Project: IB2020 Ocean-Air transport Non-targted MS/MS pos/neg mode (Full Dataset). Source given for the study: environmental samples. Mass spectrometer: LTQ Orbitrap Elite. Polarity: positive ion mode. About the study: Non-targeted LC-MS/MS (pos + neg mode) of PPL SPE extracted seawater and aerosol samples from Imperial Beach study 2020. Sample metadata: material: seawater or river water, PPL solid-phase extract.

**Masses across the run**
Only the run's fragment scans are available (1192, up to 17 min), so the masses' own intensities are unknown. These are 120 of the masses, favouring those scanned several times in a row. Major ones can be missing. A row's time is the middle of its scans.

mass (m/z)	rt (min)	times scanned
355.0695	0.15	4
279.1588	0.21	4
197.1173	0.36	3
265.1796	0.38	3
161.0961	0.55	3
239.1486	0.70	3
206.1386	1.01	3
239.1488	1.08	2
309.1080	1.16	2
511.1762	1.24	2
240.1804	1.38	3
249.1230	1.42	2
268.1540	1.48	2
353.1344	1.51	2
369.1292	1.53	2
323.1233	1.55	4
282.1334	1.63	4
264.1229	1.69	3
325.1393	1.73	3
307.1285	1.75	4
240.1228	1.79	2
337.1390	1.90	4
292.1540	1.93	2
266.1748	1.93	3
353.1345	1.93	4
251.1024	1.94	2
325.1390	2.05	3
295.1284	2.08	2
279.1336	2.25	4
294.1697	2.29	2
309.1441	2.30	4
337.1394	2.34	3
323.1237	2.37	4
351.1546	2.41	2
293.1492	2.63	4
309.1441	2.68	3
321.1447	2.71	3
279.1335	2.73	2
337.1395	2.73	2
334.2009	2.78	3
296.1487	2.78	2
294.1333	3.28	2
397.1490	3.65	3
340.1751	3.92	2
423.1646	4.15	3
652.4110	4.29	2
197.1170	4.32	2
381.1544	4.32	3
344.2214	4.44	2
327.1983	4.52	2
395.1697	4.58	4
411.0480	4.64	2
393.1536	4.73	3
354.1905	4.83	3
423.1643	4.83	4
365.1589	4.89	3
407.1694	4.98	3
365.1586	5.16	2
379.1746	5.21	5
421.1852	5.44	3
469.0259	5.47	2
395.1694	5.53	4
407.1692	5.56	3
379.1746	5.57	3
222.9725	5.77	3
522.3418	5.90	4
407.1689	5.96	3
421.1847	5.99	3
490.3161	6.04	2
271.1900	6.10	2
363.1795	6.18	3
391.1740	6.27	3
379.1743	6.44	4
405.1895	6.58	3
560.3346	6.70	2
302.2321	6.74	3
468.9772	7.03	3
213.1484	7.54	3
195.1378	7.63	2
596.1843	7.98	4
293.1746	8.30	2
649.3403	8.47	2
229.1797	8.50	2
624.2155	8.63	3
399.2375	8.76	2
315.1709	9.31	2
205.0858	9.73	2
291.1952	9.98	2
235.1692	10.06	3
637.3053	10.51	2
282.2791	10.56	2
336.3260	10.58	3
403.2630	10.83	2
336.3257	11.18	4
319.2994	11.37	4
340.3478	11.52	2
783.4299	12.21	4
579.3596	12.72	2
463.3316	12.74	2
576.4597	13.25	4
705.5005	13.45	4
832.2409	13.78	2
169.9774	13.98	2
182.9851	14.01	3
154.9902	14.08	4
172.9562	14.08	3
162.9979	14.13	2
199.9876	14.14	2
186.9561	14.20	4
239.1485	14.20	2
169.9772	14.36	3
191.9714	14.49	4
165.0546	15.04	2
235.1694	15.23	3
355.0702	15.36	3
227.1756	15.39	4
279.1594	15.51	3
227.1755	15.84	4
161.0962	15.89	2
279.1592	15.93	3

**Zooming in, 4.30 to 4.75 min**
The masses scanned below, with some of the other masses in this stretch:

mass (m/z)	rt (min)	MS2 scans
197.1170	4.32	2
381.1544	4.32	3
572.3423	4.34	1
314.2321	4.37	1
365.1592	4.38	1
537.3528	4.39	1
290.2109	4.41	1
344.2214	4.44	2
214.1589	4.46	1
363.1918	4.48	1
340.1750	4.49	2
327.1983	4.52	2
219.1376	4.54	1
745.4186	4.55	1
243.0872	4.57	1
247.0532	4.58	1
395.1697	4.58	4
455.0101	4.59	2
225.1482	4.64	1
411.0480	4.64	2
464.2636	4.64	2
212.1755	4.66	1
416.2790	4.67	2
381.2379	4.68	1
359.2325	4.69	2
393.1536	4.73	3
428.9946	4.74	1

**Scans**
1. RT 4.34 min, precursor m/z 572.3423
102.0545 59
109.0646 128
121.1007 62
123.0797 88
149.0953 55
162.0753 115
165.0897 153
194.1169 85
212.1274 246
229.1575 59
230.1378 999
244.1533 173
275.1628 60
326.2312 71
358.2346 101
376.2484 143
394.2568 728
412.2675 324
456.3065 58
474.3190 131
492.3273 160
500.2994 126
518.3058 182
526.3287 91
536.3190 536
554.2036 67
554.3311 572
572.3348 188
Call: Fragment formulas: 394.2568 C22H36NO5+, 230.1378 C11H20NO4+. Ion formula probably C29H50NO10+.

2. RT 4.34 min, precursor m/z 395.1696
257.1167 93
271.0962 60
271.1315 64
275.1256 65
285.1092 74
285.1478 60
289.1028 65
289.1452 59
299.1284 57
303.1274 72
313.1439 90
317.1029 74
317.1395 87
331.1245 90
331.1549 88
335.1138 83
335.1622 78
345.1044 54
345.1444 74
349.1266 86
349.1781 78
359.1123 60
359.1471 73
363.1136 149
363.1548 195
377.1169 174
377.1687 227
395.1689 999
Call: Neutral losses: 2 H2O to 359.1471, C2H6O to 349.1266. Likely formula C20H26O8 ([M+H]+, ion C20H27O8+).

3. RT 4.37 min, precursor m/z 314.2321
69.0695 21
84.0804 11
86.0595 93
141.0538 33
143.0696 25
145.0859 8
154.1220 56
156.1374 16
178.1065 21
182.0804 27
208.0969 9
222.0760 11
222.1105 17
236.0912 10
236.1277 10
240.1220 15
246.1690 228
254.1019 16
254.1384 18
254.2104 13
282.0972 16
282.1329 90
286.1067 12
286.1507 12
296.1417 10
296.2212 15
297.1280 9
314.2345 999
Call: Neutral losses: C5H8 to 246.1690. By mass alone: 154.1220 C9H16NO+, 143.0696 C7H11O3+, 141.0538 C7H9O3+, 86.0595 C4H8NO+, 69.0695 C5H9+.

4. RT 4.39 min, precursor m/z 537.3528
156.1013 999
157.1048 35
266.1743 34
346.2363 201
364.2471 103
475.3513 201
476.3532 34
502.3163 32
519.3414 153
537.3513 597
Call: Ion formula probably C29H49N2O7+.

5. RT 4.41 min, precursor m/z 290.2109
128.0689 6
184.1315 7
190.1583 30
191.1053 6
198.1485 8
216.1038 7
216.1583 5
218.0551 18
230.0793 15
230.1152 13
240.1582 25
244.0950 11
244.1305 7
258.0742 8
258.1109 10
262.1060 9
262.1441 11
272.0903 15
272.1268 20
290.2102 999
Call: Ion formula C18H28NO2+; adduct and structure open. This scan alone may not settle the call.

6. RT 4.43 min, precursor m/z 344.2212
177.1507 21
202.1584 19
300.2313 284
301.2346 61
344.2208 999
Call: Peaks explained: 300.2313 C20H30NO+, 202.1584 C14H20N+. Ion formula C21H30NO3+; adduct and structure open. Class: Pyridines and derivatives.

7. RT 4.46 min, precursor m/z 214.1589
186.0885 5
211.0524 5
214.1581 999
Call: Ion formula probably C15H20N+. This ion alone may not settle the call.

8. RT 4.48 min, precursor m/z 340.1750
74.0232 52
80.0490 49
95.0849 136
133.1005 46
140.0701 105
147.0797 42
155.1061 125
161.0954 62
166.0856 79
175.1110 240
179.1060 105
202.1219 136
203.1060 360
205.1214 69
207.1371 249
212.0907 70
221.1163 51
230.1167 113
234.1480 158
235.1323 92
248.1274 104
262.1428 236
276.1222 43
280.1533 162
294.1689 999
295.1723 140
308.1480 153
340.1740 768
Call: Assigned ions: 294.1689 C16H24NO4+, 280.1533 C15H22NO4+, 262.1428 C15H20NO3+, 207.1371 C13H19O2+, 203.1060 C13H15O2+, 175.1110 C12H15O+. Likely formula C17H25NO6 ([M+H]+, ion C17H26NO6+). Class: Carboxylic acids and derivatives.

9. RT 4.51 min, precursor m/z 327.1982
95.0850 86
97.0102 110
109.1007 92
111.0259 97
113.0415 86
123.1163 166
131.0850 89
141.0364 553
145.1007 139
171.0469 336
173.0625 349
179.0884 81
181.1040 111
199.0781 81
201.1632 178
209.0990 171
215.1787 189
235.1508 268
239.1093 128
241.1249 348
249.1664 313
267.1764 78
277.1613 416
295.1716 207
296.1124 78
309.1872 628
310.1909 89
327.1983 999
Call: Fragment formulas: 309.1872 C18H29O2S+, 277.1613 C17H25OS+, 241.1249 C13H21O2S+, 173.0625 C8H13O2S+, 171.0469 C8H11O2S+, 141.0364 C7H9OS+. Ion formula C18H31O3S+; adduct and structure open.

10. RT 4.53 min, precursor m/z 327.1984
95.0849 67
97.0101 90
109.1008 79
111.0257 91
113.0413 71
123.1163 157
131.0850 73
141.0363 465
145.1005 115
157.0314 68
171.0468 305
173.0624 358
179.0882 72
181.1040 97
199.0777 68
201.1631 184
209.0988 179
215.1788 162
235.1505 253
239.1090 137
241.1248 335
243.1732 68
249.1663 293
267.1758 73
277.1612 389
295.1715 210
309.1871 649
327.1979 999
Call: Ion formula C18H31O3S+; adduct and structure open.

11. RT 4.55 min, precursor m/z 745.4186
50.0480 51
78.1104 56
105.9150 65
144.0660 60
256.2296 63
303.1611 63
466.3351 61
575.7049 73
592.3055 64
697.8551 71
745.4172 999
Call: Ion formula probably C32H66NaO17+. This ion alone may not settle the call.

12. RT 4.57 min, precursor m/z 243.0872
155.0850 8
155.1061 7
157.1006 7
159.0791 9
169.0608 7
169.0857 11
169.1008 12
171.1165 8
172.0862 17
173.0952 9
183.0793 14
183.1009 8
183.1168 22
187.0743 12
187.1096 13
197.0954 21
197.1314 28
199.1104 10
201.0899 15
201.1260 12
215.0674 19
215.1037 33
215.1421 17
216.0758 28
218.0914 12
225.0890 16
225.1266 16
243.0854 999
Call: Neutral losses: HCN to 216.0758. Ion formula C12H11N4O2+; adduct and structure open. This scan alone may not settle the call.

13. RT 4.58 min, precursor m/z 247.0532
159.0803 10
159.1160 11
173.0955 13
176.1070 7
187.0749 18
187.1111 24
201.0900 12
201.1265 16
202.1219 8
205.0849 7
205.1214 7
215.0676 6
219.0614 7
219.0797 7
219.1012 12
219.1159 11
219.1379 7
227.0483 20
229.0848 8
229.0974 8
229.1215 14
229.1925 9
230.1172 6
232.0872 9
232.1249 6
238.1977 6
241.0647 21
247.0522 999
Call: Unknown.

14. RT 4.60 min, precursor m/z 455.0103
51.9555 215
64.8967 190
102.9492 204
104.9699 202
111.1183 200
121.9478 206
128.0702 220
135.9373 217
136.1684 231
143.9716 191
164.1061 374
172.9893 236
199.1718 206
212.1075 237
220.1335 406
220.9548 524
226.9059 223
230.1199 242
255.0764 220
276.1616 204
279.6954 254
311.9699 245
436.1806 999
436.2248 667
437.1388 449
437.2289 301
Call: By mass alone: 164.1061 C10H14NO+, 128.0702 C6H10NO2+.

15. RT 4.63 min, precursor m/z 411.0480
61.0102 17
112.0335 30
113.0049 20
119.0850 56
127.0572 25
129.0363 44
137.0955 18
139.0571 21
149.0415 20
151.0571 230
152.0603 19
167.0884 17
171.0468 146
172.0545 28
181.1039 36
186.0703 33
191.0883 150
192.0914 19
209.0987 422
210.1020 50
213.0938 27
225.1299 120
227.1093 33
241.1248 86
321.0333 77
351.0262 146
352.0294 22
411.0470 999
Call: Neutral losses: C2H4O2 to 351.0262. By mass alone: 119.0850 C9H11+. Ranked ion formulas (unconfirmed): C16H20BrN4O2S+ 0.67. If right, neutral C16H19BrN4O2S, [M+H]+.

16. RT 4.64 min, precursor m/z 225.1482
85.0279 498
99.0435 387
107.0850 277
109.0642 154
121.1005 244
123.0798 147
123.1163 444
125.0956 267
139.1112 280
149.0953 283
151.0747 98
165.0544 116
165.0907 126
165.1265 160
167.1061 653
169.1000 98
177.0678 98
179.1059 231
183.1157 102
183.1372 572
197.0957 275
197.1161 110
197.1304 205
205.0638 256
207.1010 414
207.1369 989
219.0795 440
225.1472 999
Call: Fragments: 207.1369 C13H19O2+, 167.1061 C10H15O2+. Ion formula C13H21O3+; adduct and structure open.

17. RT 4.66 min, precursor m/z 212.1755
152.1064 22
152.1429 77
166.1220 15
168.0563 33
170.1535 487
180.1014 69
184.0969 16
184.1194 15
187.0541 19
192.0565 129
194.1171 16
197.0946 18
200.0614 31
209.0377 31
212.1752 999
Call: Ion formula probably C11H22N3O+.

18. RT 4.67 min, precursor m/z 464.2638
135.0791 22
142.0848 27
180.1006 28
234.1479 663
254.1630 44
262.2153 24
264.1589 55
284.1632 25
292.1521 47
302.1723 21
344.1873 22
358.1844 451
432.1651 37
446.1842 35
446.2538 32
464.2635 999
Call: Ion formula probably C25H38NO7+.

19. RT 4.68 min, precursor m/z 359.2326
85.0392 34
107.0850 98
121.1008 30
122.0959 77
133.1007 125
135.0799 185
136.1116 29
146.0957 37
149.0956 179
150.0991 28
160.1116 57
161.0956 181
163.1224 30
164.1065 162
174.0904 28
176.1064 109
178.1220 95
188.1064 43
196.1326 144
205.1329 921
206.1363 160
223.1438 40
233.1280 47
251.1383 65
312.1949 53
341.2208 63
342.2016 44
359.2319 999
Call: Assigned product ions: 205.1329 C12H17N2O+, 196.1326 C11H18NO2+, 164.1065 C10H14NO+, 161.0956 C11H13O+, 149.0956 C10H13O+, 135.0799 C9H11O+. Ion formula C21H31N2O3+; adduct and structure open.

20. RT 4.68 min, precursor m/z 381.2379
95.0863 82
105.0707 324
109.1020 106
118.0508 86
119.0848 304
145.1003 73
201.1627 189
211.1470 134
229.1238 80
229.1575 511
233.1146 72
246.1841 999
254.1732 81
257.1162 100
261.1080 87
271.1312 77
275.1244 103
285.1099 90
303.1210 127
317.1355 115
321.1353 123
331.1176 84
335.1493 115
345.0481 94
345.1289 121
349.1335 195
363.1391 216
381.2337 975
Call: By mass alone: 145.1003 C11H13+, 119.0848 C9H11+.

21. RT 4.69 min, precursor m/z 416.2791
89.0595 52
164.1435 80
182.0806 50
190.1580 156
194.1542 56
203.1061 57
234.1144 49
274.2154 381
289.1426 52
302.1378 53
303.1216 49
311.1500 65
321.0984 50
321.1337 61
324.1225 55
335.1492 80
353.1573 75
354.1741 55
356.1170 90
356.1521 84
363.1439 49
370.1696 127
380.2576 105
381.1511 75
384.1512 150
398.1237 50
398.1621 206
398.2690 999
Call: Neutral losses: 2 H2O to 380.2576. By mass alone: 89.0595 C4H9O2+.

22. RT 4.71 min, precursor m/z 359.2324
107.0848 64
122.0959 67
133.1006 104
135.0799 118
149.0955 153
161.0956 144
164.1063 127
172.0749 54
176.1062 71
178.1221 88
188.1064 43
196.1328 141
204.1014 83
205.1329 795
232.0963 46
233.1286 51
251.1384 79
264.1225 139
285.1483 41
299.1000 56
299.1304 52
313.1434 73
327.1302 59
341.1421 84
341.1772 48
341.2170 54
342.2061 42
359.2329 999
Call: Likely formula C21H30N2O3 ([M+H]+, ion C21H31N2O3+). This scan alone may not settle the call.

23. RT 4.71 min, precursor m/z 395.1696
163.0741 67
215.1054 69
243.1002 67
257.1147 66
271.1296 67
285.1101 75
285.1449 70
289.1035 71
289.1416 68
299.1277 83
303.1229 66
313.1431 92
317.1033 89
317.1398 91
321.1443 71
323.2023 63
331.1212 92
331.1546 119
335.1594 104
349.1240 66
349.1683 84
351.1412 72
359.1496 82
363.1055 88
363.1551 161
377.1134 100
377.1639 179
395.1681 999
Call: Neutral losses: C6H12O6 to 215.1054. Ion formula probably C20H27O8+.

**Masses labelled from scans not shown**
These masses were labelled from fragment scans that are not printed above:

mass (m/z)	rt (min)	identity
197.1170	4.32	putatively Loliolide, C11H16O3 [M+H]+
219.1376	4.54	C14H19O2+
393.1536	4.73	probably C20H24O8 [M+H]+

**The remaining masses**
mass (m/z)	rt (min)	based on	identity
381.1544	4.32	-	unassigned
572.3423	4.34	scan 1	tentatively C29H50NO10+
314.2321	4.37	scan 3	unassigned
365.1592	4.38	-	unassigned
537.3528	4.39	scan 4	tentatively C29H49N2O7+
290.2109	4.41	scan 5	probably C18H28NO2+
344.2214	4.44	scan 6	C21H30NO3+
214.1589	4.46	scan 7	tentatively C15H20N+
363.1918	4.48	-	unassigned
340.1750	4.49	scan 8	probably C17H25NO6 [M+H]+
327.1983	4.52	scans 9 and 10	C18H31O3S+
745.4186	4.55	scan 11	tentatively C32H66NaO17+
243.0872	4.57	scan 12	probably C12H11N4O2+
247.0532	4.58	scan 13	unassigned
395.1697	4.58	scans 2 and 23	probably C20H26O8 [M+H]+
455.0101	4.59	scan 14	unassigned
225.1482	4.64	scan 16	C13H21O3+
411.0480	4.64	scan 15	unassigned
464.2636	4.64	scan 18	tentatively C25H38NO7+
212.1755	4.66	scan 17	tentatively C11H22N3O+
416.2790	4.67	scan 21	unassigned
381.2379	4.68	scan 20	unassigned
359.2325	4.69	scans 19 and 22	probably C21H30N2O3 [M+H]+
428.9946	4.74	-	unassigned